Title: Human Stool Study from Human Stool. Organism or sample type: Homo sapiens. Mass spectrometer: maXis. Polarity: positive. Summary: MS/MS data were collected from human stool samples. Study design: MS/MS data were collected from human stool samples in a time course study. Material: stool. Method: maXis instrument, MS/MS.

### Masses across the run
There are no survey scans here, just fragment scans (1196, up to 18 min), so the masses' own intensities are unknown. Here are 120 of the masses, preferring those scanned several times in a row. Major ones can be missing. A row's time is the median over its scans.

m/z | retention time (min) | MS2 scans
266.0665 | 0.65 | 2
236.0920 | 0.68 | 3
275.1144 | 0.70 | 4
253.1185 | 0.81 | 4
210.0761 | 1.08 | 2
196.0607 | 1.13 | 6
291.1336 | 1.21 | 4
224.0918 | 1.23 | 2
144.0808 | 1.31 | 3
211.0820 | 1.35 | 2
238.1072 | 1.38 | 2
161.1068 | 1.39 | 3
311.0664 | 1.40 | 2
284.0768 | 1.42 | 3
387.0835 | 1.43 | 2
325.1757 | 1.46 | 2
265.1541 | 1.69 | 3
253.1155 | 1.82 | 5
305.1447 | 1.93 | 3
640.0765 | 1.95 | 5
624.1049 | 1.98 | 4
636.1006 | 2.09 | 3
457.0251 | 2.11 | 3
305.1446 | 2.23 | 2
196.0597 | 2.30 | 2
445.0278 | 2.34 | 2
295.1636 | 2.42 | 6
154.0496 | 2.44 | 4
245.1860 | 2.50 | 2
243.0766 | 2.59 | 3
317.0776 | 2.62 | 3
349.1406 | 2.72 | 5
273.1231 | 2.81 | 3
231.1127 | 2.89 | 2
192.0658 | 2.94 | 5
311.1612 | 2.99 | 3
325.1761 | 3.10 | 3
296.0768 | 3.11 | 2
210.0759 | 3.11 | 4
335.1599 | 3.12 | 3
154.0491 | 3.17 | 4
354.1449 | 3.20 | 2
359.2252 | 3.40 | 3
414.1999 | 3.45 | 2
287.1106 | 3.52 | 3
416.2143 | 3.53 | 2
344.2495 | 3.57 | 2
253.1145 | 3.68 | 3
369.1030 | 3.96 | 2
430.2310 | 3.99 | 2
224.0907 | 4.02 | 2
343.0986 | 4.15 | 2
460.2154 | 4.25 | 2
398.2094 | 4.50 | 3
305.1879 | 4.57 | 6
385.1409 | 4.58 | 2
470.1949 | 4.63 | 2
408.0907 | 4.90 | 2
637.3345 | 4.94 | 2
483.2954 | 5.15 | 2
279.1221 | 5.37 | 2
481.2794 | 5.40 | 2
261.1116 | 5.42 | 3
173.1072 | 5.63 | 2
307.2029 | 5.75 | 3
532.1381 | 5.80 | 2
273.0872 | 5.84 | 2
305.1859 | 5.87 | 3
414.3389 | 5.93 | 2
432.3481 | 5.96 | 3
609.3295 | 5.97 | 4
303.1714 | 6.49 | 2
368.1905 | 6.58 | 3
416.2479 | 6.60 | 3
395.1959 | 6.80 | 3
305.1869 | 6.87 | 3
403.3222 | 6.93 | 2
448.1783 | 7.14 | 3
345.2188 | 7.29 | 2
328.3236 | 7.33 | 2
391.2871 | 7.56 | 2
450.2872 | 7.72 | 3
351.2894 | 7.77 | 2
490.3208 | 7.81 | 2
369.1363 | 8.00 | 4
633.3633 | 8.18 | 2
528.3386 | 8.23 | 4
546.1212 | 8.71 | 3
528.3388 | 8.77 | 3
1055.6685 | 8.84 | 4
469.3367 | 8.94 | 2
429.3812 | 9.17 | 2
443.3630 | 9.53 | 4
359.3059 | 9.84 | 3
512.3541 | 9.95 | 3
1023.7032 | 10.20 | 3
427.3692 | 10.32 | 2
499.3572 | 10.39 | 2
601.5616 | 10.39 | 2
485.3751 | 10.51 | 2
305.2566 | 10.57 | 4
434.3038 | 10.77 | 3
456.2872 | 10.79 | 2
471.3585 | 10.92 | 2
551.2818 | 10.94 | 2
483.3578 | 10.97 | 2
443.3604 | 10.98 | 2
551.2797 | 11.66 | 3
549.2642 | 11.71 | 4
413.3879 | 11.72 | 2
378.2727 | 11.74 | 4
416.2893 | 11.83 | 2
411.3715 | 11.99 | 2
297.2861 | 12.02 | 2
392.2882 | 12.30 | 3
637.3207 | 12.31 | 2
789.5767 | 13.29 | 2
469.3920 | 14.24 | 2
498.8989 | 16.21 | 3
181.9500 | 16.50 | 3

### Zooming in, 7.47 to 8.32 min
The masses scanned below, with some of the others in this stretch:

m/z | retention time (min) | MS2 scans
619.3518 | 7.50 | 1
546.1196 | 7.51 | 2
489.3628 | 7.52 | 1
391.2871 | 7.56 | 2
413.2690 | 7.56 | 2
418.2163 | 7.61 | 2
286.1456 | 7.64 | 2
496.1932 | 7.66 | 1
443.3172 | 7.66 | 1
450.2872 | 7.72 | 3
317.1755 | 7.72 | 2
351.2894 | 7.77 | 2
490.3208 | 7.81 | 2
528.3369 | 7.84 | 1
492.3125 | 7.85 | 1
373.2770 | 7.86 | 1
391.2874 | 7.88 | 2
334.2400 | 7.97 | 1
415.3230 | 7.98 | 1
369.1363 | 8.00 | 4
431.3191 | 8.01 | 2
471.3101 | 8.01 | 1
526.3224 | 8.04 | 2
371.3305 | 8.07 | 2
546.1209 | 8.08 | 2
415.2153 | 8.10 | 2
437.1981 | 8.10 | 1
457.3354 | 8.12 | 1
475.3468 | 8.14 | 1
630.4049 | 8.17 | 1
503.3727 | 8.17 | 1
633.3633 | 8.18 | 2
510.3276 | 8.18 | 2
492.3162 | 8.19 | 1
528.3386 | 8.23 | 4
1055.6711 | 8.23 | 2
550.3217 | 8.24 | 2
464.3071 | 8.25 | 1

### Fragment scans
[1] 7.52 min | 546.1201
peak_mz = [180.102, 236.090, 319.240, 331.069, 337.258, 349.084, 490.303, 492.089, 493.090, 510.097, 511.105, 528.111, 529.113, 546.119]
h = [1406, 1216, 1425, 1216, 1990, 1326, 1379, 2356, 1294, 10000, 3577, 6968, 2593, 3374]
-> C27H20N3O10+; most likely C27H19N3O10 as [M+H]+. No structure assigned.
Peak formulas, by exact mass:
- 493.090 C24H17N2O10+ (loss of C3H3N)
- 510.097 C27H16N3O8+ (loss of 2 H2O)
- 546.119 C27H20N3O10+ precursor

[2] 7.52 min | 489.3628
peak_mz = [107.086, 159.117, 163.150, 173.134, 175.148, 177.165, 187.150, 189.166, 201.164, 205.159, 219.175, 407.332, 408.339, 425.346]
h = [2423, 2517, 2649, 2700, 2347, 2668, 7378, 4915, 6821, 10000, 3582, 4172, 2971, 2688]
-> euscaphic acid, CC1CCC2(C(=O)O)CCC3(C)C(=CCC4C5(C)CC(O)C(O)C(C)(C)C5CCC43C)C2C1(C)O or a close isomer (C30H48O5, [M+H]+). Likely class: Prenol lipids.
Possible structures for C30H48O5 [M+H]+ (probability):
- euscaphic acid, CC1CCC2(C(=O)O)CCC3(C)C(=CCC4C5(C)CC(O)C(O)C(C)(C)C5CCC43C)C2C1(C)O: 0.48
- arjunic acid, CC1(C)CCC2(C(=O)O)CCC3(C)C(=CCC4C5(C)CC(O)C(O)C(C)(C)C5CCC43C)C2C1O: 0.07
- CC(C(=O)O)C1(O)CCC2C3=CCC4C5(C)CC(O)C(O)C(C)(C)C5CCC4(C)C3(C)CCC21C: 0.04
- CC1(C)CCC2(C(=O)O)CCC3(C)C(=CCC4C5(C)CC(O)C(O)C(C)(C)C5CCC43C)C2(O)C1: 0.04
- something else: 0.37
Peak formulas, by exact mass:
- 107.086 C8H11+
- 159.117 C12H15+
- 163.150 C12H19+
- 173.134 C13H17+
- 175.148 C13H19+
- 177.165 C13H21+
- 187.150 C14H19+
- 189.166 C14H21+
- 201.164 C15H21+
- 205.159 C14H21O+
- 219.175 C15H23O+
- 407.332 C29H43O+
- 425.346 C29H45O2+ (loss of CH2O2 + H2O)

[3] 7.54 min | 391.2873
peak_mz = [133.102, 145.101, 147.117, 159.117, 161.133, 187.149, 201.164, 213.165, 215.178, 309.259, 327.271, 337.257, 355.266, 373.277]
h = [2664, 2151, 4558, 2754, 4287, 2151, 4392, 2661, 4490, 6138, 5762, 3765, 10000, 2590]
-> C24H38O4, seen as [M+H]+. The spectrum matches 12-Ketolithocholic acid, CC(CCC(=O)O)C1CCC2C3CCC4CC(O)CCC4(C)C3CC(=O)C12C (MSI level 2). (Lipids and lipid-like molecules > Steroids and steroid derivatives).
Peak formulas, by exact mass:
- 133.102 C10H13+
- 145.101 C11H13+
- 147.117 C11H15+
- 159.117 C12H15+
- 161.133 C12H17+
- 187.149 C14H19+
- 201.164 C15H21+
- 213.165 C16H21+
- 215.178 C16H23+
- 309.259 C23H33+
- 327.271 C23H35O+ (loss of CH2O2 + H2O)
- 355.266 C24H35O2+ (loss of 2 H2O)
- 373.277 C24H37O3+ (loss of H2O)

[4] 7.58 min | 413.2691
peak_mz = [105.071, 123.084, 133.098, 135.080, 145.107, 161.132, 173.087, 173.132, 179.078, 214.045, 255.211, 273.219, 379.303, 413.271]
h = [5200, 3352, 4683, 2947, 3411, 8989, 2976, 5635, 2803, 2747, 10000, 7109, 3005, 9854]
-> Appears at about the same time as scan 3, and together they fit one molecule, C24H38O4, as [M+H]+ there and [M+Na]+ here. Tentatively 12-Ketolithocholic acid, CC(CCC(=O)O)C1CCC2C3CCC4CC(O)CCC4(C)C3CC(=O)C12C or a related isomer (C24H38O4, [M+Na]+). Likely class: Steroids and steroid derivatives. This ion alone may not settle the call.
Peak formulas, by exact mass:
- 105.071 C8H9+
- 135.080 C9H11O+
- 161.132 C12H17+
- 173.132 C13H17+
- 413.271 C24H38NaO4+ precursor

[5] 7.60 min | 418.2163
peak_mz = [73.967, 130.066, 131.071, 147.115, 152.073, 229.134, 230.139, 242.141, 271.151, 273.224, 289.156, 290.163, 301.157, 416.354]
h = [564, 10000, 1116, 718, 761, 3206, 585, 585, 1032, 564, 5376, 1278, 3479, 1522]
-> C25H28N3O3+; most likely C25H27N3O3 as [M+H]+. No structure assigned.
Peak formulas, by exact mass:
- 130.066 C9H8N+
- 147.115 C11H15+
- 229.134 C14H17N2O+
- 271.151 C21H19+

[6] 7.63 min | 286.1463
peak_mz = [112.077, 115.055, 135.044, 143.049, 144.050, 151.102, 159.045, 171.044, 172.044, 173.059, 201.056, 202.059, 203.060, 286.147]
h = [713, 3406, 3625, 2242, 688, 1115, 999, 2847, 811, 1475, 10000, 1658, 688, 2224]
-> Level 3: C17H19NO3 | [M+H]+ | Piperine or isomer | O=C(C=CC=Cc1ccc2c(c1)OCO2)N1CCCCC1. Compound class: Alkaloids and derivatives.
Peak formulas, by exact mass:
- 112.077 C6H10NO+
- 115.055 C9H7+
- 135.044 C8H7O2+
- 143.049 C10H7O+
- 159.045 C10H7O2+
- 171.044 C11H7O2+
- 173.059 C11H9O2+
- 201.056 C12H9O3+ (loss of C5H11N)
- 286.147 C17H20NO3+ precursor

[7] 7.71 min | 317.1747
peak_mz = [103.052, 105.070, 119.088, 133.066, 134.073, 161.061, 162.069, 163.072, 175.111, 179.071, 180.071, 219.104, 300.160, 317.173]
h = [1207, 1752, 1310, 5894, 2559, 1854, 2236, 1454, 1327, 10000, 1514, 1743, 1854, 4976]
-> Ion formula C19H25O4+; adduct and structure open.
Peak formulas, by exact mass:
- 105.070 C8H9+
- 133.066 C9H9O+
- 161.061 C10H9O2+
- 175.111 C12H15O+
- 179.071 C10H11O3+
- 219.104 C13H15O3+ (loss of C6H10O)
- 317.173 C19H25O4+ precursor

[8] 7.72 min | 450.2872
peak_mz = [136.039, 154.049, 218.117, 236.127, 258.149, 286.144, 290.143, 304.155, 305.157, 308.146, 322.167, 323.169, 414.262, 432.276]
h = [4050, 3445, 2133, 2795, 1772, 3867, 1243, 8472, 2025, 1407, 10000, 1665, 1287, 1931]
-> Best ion formula, uncertain: C25H40NO6+. A better scan would help confirm this.
Peak formulas, by exact mass:
- 136.039 C7H6NO2+
- 154.049 C7H8NO3+
- 218.117 C13H16NO2+
- 236.127 C13H18NO3+
- 258.149 C16H20NO2+
- 304.155 C17H22NO4+
- 308.146 C16H22NO5+
- 322.167 C17H24NO5+
- 414.262 C25H36NO4+ (loss of 2 H2O)
- 432.276 C25H38NO5+ (loss of H2O)

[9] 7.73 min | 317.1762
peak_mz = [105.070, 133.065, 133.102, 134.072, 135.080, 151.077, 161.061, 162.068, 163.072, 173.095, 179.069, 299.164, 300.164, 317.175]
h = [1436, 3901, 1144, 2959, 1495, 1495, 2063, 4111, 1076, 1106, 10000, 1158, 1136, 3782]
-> Ion formula C19H25O4+; adduct and structure open.
Peak formulas, by exact mass:
- 105.070 C8H9+
- 133.065 C9H9O+
- 133.102 C10H13+
- 135.080 C9H11O+
- 151.077 C9H11O2+
- 161.061 C10H9O2+
- 173.095 C12H13O+
- 179.069 C10H11O3+
- 299.164 C19H23O3+ (loss of H2O)
- 317.175 C19H25O4+ precursor

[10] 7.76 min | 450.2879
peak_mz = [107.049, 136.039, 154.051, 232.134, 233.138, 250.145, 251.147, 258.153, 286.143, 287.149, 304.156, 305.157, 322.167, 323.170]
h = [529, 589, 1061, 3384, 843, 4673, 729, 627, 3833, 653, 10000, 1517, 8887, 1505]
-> Best ion formula, uncertain: C25H40NO6+. A better scan would help confirm this.
Peak formulas, by exact mass:
- 107.049 C7H7O+
- 136.039 C7H6NO2+
- 154.051 C7H8NO3+
- 232.134 C14H18NO2+
- 250.145 C14H20NO3+
- 304.156 C17H22NO4+
- 322.167 C17H24NO5+

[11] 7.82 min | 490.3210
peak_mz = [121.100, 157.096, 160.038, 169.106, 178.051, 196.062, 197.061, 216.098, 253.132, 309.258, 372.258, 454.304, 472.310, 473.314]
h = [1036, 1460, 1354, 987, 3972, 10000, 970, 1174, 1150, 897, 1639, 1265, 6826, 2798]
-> Precursor loses H2O to 472.310, 2 H2O to 454.304. Formula: undetermined. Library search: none.

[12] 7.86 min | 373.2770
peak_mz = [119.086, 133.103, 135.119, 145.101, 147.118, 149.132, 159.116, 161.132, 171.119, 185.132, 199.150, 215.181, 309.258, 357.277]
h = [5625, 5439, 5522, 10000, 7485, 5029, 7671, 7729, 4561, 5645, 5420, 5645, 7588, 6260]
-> Best ion formula, uncertain: C24H37O3+. Likely class: Steroids and steroid derivatives.
Peak formulas, by exact mass:
- 119.086 C9H11+
- 133.103 C10H13+
- 145.101 C11H13+
- 147.118 C11H15+
- 149.132 C11H17+
- 159.116 C12H15+
- 161.132 C12H17+
- 171.119 C13H15+
- 185.132 C14H17+
- 199.150 C15H19+
- 215.181 C16H23+
- 309.258 C23H33+ (loss of CH2O2 + H2O)

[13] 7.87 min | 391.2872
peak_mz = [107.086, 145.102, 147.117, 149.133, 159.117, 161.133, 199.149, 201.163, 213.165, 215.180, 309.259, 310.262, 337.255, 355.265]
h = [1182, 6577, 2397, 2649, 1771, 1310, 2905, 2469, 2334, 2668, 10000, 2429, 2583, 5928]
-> Putatively 12-Ketolithocholic acid (C24H38O4, [M+H]+): CC(CCC(=O)O)C1CCC2C3CCC4CC(O)CCC4(C)C3CC(=O)C12C. Belongs to Steroids and steroid derivatives.
Peak formulas, by exact mass:
- 107.086 C8H11+
- 145.102 C11H13+
- 147.117 C11H15+
- 149.133 C11H17+
- 159.117 C12H15+
- 161.133 C12H17+
- 199.149 C15H19+
- 201.163 C15H21+
- 213.165 C16H21+
- 215.180 C16H23+
- 309.259 C23H33+
- 337.255 C24H33O+ (loss of 3 H2O)
- 355.265 C24H35O2+ (loss of 2 H2O)

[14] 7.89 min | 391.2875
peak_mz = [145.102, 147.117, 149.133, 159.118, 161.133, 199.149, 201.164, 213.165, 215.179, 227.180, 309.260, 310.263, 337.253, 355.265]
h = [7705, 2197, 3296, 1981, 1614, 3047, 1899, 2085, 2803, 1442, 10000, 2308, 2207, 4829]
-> 12-Ketolithocholic acid, C24H38O4, [M+H]+, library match (level 2). SMILES CC12CCC(O)CC1CCC1C2CC(=O)C2(C)C(C(C)CCC(=O)O)CCC12 No standard was run, so an isomer is possible. (Steroids and steroid derivatives).
Peak formulas, by exact mass:
- 145.102 C11H13+
- 147.117 C11H15+
- 149.133 C11H17+
- 159.118 C12H15+
- 161.133 C12H17+
- 199.149 C15H19+
- 201.164 C15H21+
- 213.165 C16H21+
- 215.179 C16H23+
- 227.180 C17H23+
- 309.260 C23H33+
- 337.253 C24H33O+ (loss of 3 H2O)
- 355.265 C24H35O2+ (loss of 2 H2O)

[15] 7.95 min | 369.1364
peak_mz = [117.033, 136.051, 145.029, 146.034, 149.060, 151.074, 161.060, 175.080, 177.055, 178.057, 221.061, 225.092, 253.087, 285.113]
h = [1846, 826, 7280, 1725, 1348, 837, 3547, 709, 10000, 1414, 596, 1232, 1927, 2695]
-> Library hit: curcumin; C21H20O6; [M+H]+; COc1cc(C=CC(=O)CC(=O)C=Cc2ccc(O)c(OC)c2)ccc1O. The isomer COc1cc(C=CC(=O)C=C(O)C=Cc2ccc(O)c(OC)c2)ccc1O fits about as well. (Phenylpropanoids and polyketides / Diarylheptanoids).
Peak formulas, by exact mass:
- 117.033 C8H5O+
- 145.029 C9H5O2+
- 149.060 C9H9O2+
- 161.060 C10H9O2+
- 177.055 C10H9O3+
- 221.061 C15H9O2+
- 225.092 C15H13O2+
- 253.087 C16H13O3+
- 285.113 C17H17O4+ (loss of C4H4O2)

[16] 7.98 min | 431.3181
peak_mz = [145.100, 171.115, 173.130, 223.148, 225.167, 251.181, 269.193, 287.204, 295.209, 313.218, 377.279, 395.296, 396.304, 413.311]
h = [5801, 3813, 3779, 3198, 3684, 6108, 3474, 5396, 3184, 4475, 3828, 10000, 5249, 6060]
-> Ion formula C27H43O4+; adduct and structure open. Likely class: Steroids and steroid derivatives.
Peak formulas, by exact mass:
- 145.100 C11H13+
- 171.115 C13H15+
- 223.148 C17H19+
- 225.167 C17H21+
- 269.193 C19H25O+
- 313.218 C21H29O2+
- 395.296 C27H39O2+ (loss of 2 H2O)

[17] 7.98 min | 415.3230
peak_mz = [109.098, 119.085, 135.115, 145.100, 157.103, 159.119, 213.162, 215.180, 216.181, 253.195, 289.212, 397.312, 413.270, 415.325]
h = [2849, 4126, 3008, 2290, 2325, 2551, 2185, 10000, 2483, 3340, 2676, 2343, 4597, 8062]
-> Best ion formula, uncertain: C27H43O3+.

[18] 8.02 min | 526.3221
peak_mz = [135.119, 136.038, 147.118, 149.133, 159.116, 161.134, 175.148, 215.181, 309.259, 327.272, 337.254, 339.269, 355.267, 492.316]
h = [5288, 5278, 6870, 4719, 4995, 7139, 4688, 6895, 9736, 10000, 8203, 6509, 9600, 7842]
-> Fragments with one fitting formula: 135.119 C10H15+. Formula: undetermined. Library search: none.

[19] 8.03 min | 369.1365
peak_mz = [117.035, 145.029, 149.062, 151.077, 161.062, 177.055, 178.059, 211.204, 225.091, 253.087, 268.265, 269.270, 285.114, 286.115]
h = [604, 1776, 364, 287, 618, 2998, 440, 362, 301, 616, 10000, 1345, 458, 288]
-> Ion formula C21H21O6+; adduct and structure open. A better scan would help confirm this. Some main peaks are unassigned, so the spectrum may be mixed.

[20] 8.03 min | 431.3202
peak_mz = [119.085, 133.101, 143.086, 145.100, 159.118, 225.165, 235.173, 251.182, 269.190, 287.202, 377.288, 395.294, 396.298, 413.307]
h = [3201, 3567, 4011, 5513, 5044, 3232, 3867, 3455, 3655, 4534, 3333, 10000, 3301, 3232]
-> Ion formula C27H43O4+; adduct and structure open. Likely class: Steroids and steroid derivatives. A better scan would help confirm this.
Peak formulas, by exact mass:
- 119.085 C9H11+
- 133.101 C10H13+
- 143.086 C11H11+
- 145.100 C11H13+
- 159.118 C12H15+
- 225.165 C17H21+
- 269.190 C19H25O+
- 287.202 C19H27O2+
- 377.288 C27H37O+ (loss of 3 H2O)
- 395.294 C27H39O2+ (loss of 2 H2O)
- 413.307 C27H41O3+ (loss of H2O)

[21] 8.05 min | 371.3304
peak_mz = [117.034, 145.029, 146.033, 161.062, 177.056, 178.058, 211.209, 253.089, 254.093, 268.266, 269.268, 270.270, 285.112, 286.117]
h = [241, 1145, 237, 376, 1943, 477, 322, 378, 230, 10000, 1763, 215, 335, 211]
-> Ion formula C21H43N2O3+; adduct and structure open.
Peak formulas, by exact mass:
- 268.266 C17H34NO+

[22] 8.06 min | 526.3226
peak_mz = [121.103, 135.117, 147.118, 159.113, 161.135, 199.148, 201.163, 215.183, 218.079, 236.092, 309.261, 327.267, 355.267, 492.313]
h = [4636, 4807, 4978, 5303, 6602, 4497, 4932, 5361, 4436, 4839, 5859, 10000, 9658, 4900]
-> Fragments with one fitting formula: 121.103 C9H13+. Tentative formulas, best first: C28H48NO6S+, score 0.11. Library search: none.

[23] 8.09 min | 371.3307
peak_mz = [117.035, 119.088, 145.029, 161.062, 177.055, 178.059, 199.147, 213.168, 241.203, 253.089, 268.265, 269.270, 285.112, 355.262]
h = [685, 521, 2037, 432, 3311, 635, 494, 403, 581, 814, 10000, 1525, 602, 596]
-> Ion formula C21H43N2O3+; adduct and structure open. A better scan would help confirm this.
Peak formulas, by exact mass:
- 117.035 C8H5O+
- 199.147 C15H19+
- 268.265 C17H34NO+

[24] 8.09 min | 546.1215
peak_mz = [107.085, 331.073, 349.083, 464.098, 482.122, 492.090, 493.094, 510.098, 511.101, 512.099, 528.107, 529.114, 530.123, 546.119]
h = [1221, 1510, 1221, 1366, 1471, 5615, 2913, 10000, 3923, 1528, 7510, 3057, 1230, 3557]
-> Precursor loses 2 H2O to 510.098, 3 H2O to 492.090. Formula: undetermined. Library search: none.

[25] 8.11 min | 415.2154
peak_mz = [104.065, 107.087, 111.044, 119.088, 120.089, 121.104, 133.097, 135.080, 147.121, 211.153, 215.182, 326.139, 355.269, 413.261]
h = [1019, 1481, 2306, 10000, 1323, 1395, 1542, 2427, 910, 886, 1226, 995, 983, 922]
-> Best ion formula, uncertain: C24H31O6+. A better scan would help confirm this. Some main peaks are unassigned, so the spectrum may be mixed.

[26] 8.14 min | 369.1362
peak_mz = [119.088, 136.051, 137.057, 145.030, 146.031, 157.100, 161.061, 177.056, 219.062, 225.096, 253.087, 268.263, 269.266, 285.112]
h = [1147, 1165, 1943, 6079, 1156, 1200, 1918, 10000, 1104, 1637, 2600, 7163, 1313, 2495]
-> curcumin, COc1cc(C=CC(=O)CC(=O)C=Cc2ccc(O)c(OC)c2)ccc1O or a close isomer (C21H20O6, [M+H]+).
Possible structures for C21H20O6 [M+H]+ (probability):
- curcumin, COc1cc(C=CC(=O)CC(=O)C=Cc2ccc(O)c(OC)c2)ccc1O: 0.46
- COc1ccc(C=CC(=O)CC(=O)C=Cc2cccc(O)c2OC)cc1O: 0.22
- COc1ccc(C=CC(=O)CC(=O)C=Cc2ccc(O)c(OC)c2)cc1O: 0.06
- something else: 0.26
Peak formulas, by exact mass:
- 119.088 C9H11+
- 145.030 C9H5O2+
- 157.100 C12H13+
- 161.061 C10H9O2+
- 177.056 C10H9O3+
- 253.087 C16H13O3+
- 285.112 C17H17O4+ (loss of C4H4O2)

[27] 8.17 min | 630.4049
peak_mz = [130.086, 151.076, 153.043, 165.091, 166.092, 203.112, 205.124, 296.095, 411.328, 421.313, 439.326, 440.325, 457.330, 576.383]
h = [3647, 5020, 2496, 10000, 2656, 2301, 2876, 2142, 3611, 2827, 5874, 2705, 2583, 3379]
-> Formula: undetermined. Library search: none.

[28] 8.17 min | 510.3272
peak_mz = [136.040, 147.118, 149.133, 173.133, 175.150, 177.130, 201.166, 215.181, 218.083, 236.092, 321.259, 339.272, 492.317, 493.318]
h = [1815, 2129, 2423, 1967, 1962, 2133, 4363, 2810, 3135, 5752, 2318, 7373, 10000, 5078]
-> Ion formula C31H44NO5+; adduct and structure open. Likely class: Steroids and steroid derivatives.
Peak formulas, by exact mass:
- 136.040 C7H6NO2+
- 147.118 C11H15+
- 149.133 C11H17+
- 173.133 C13H17+
- 175.150 C13H19+
- 201.166 C15H21+
- 215.181 C16H23+
- 218.083 C12H12NO3+
- 236.092 C12H14NO4+
- 321.259 C24H33+
- 339.272 C24H35O+
- 492.317 C31H42NO4+ (loss of H2O)

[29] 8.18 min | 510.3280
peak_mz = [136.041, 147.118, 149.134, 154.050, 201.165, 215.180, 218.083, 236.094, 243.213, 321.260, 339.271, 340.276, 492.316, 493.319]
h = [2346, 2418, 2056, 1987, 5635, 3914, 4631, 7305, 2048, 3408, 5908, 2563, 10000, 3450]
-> Best ion formula, uncertain: C31H44NO5+.
Peak formulas, by exact mass:
- 136.041 C7H6NO2+
- 147.118 C11H15+
- 149.134 C11H17+
- 154.050 C7H8NO3+
- 201.165 C15H21+
- 215.180 C16H23+
- 218.083 C12H12NO3+
- 236.094 C12H14NO4+
- 243.213 C18H27+
- 321.260 C24H33+
- 339.271 C24H35O+
- 492.316 C31H42NO4+ (loss of H2O)

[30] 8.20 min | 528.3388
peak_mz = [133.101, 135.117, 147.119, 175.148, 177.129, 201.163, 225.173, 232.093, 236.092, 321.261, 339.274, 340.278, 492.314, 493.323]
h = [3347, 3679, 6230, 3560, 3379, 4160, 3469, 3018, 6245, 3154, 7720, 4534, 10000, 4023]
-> Best ion formula, uncertain: C28H50NO6S+. Likely class: Steroids and steroid derivatives.
Peak formulas, by exact mass:
- 133.101 C10H13+
- 135.117 C10H15+
- 175.148 C13H19+
- 201.163 C15H21+
- 236.092 C12H14NO4+
- 339.274 C21H39OS+
- 492.314 C28H46NO4S+ (loss of 2 H2O)

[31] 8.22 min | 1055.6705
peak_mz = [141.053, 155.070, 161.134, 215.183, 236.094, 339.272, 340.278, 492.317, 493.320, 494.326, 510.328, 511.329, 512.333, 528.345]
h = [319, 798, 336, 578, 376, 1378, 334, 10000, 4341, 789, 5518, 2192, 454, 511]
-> Ion formula C56H99N2O12S2+; adduct and structure open. Likely class: Steroids and steroid derivatives.
Peak formulas, by exact mass:
- 155.070 C8H11O3+
- 215.183 C13H27S+

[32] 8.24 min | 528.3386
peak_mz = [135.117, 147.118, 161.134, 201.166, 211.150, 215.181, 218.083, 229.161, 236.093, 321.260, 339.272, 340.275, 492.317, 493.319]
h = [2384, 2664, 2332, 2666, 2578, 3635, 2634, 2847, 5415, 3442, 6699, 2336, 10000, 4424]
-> C31H46NO6+; most likely C31H45NO6 as [M+H]+. No structure assigned. Likely class: Steroids and steroid derivatives.
Possible structures for C31H45NO6 [M+H]+ (probability):
- CC(CCC(=O)Nc1ccc(O)c(C(=O)O)c1)C1CCC2C3CCC4CC(O)CCC4(C)C3CC(O)C12C (in silico): 0.18
- CC(CCC(=O)Nc1ccc(O)c(C(=O)O)c1)C1CCC2C3C(O)CC4CC(O)CCC4(C)C3CCC12C: 0.06
- something else: 0.76
Peak formulas, by exact mass:
- 135.117 C10H15+
- 147.118 C11H15+
- 161.134 C12H17+
- 201.166 C15H21+
- 211.150 C16H19+
- 215.181 C16H23+
- 218.083 C12H12NO3+
- 229.161 C16H21O+
- 236.093 C12H14NO4+
- 321.260 C24H33+
- 339.272 C24H35O+
- 492.317 C31H42NO4+ (loss of 2 H2O)

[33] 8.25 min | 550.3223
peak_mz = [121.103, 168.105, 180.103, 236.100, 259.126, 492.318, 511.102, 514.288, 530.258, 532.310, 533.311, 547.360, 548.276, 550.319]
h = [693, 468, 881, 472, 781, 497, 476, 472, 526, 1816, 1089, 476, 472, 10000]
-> Appears at about the same time as scan 32, and together they fit one molecule, C31H45NO6, as [M+H]+ there and [M+Na]+ here. From this scan alone: Best ion formula, uncertain: C28H49NNaO6S+. This ion alone may not settle the call.
Peak formulas, by exact mass:
- 121.103 C9H13+
- 180.103 C10H14NO2+
- 492.318 C28H46NO4S+
- 532.310 C28H47NNaO5S+ (loss of H2O)
- 550.319 C28H49NNaO6S+ precursor

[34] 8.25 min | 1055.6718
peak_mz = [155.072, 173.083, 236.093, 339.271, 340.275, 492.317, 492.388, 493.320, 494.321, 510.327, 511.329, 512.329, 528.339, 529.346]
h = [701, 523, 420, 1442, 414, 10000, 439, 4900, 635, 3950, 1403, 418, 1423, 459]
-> Elutes with scan 32, and the two masses fit one molecule, C31H45NO6, as [M+H]+ there and [2M+H]+ here. Without that clue: Ion formula C56H99N2O12S2+; adduct and structure open. Likely class: Steroids and steroid derivatives.
Peak formulas, by exact mass:
- 155.072 C8H11O3+

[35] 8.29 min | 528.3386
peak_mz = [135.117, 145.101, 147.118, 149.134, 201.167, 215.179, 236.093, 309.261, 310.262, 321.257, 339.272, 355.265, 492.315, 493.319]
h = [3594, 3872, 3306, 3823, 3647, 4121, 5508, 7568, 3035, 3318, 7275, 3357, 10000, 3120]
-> C31H46NO6+; most likely C31H45NO6 as [M+H]+. No structure assigned. Likely class: Steroids and steroid derivatives.
Possible structures for C31H45NO6 [M+H]+ (probability):
- CC(CCC(=O)Nc1ccc(O)c(C(=O)O)c1)C1CCC2C3CCC4CC(O)CCC4(C)C3CC(O)C12C (in silico): 0.15
- CC(CCC(=O)Nc1ccc(O)c(C(=O)O)c1)C1CCC2C3C(O)CC4CC(O)CCC4(C)C3CCC12C: 0.06
- something else: 0.79
Peak formulas, by exact mass:
- 135.117 C10H15+
- 145.101 C11H13+
- 147.118 C11H15+
- 149.134 C11H17+
- 215.179 C16H23+
- 236.093 C12H14NO4+
- 309.261 C23H33+
- 321.257 C24H33+
- 339.272 C24H35O+
- 355.265 C24H35O2+
- 492.315 C31H42NO4+ (loss of 2 H2O)

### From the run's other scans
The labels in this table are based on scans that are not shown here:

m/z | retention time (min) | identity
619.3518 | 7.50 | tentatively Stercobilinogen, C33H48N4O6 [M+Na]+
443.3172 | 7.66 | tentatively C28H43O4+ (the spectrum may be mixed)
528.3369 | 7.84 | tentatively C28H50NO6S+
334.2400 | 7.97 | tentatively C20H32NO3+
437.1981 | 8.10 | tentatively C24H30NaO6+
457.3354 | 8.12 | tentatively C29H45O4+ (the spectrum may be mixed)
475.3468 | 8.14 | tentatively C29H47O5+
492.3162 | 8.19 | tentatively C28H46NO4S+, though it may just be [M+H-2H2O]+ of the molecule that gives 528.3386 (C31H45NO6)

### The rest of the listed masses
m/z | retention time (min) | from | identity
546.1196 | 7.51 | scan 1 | probably C27H19N3O10 [M+H]+
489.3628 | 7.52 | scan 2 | euscaphic acid or an isomer, C30H48O5 [M+H]+
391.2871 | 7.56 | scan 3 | putatively 12-Ketolithocholic acid, C24H38O4 [M+H]+
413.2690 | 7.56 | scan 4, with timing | probably [M+Na]+ of the molecule that gives 391.2871 (putatively 12-Ketolithocholic acid)
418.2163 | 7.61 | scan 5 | probably C25H27N3O3 [M+H]+
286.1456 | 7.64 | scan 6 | tentatively Piperine or an isomer, C17H19NO3 [M+H]+
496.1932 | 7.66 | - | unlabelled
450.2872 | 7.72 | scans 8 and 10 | tentatively C25H40NO6+
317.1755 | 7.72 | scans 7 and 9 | C19H25O4+
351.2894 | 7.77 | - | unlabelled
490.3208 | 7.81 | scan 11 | unlabelled
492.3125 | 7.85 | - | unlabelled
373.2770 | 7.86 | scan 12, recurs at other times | tentatively C24H37O3+ (perhaps background, or a peak's tail)
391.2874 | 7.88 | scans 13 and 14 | putatively 12-Ketolithocholic acid, C24H38O4 [M+H]+
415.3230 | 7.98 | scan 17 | tentatively C27H43O3+
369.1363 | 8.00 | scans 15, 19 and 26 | putatively curcumin or an isomer, C21H20O6 [M+H]+
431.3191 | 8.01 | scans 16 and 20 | C27H43O4+
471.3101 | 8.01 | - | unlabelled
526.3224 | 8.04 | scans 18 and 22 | unlabelled
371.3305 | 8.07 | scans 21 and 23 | C21H43N2O3+
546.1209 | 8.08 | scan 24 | unlabelled
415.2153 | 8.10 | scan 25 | tentatively C24H31O6+ (the spectrum may be mixed)
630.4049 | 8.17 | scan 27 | unlabelled
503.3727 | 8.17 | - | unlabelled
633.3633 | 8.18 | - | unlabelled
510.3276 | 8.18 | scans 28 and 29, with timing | probably [M+H-H2O]+ of the molecule that gives 528.3386 (C31H45NO6)
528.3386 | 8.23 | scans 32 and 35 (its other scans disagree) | probably C31H45NO6 [M+H]+
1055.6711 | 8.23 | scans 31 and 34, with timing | C56H99N2O12S2+, though it may just be [2M+H]+ of the molecule that gives 528.3386 (C31H45NO6)
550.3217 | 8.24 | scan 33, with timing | tentatively C28H49NNaO6S+, though it may just be [M+Na]+ of the molecule that gives 528.3386 (C31H45NO6)
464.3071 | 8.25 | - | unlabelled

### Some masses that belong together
- At 7.56 min, 2 masses probably come from one molecule, putatively 12-Ketolithocholic acid (C24H38O4): 391.2871 [M+H]+ and 413.2690 [M+Na]+.
- At 8.23 min, 2 masses probably come from one molecule, C31H45NO6: 528.3386 [M+H]+ and 510.3276 [M+H-H2O]+.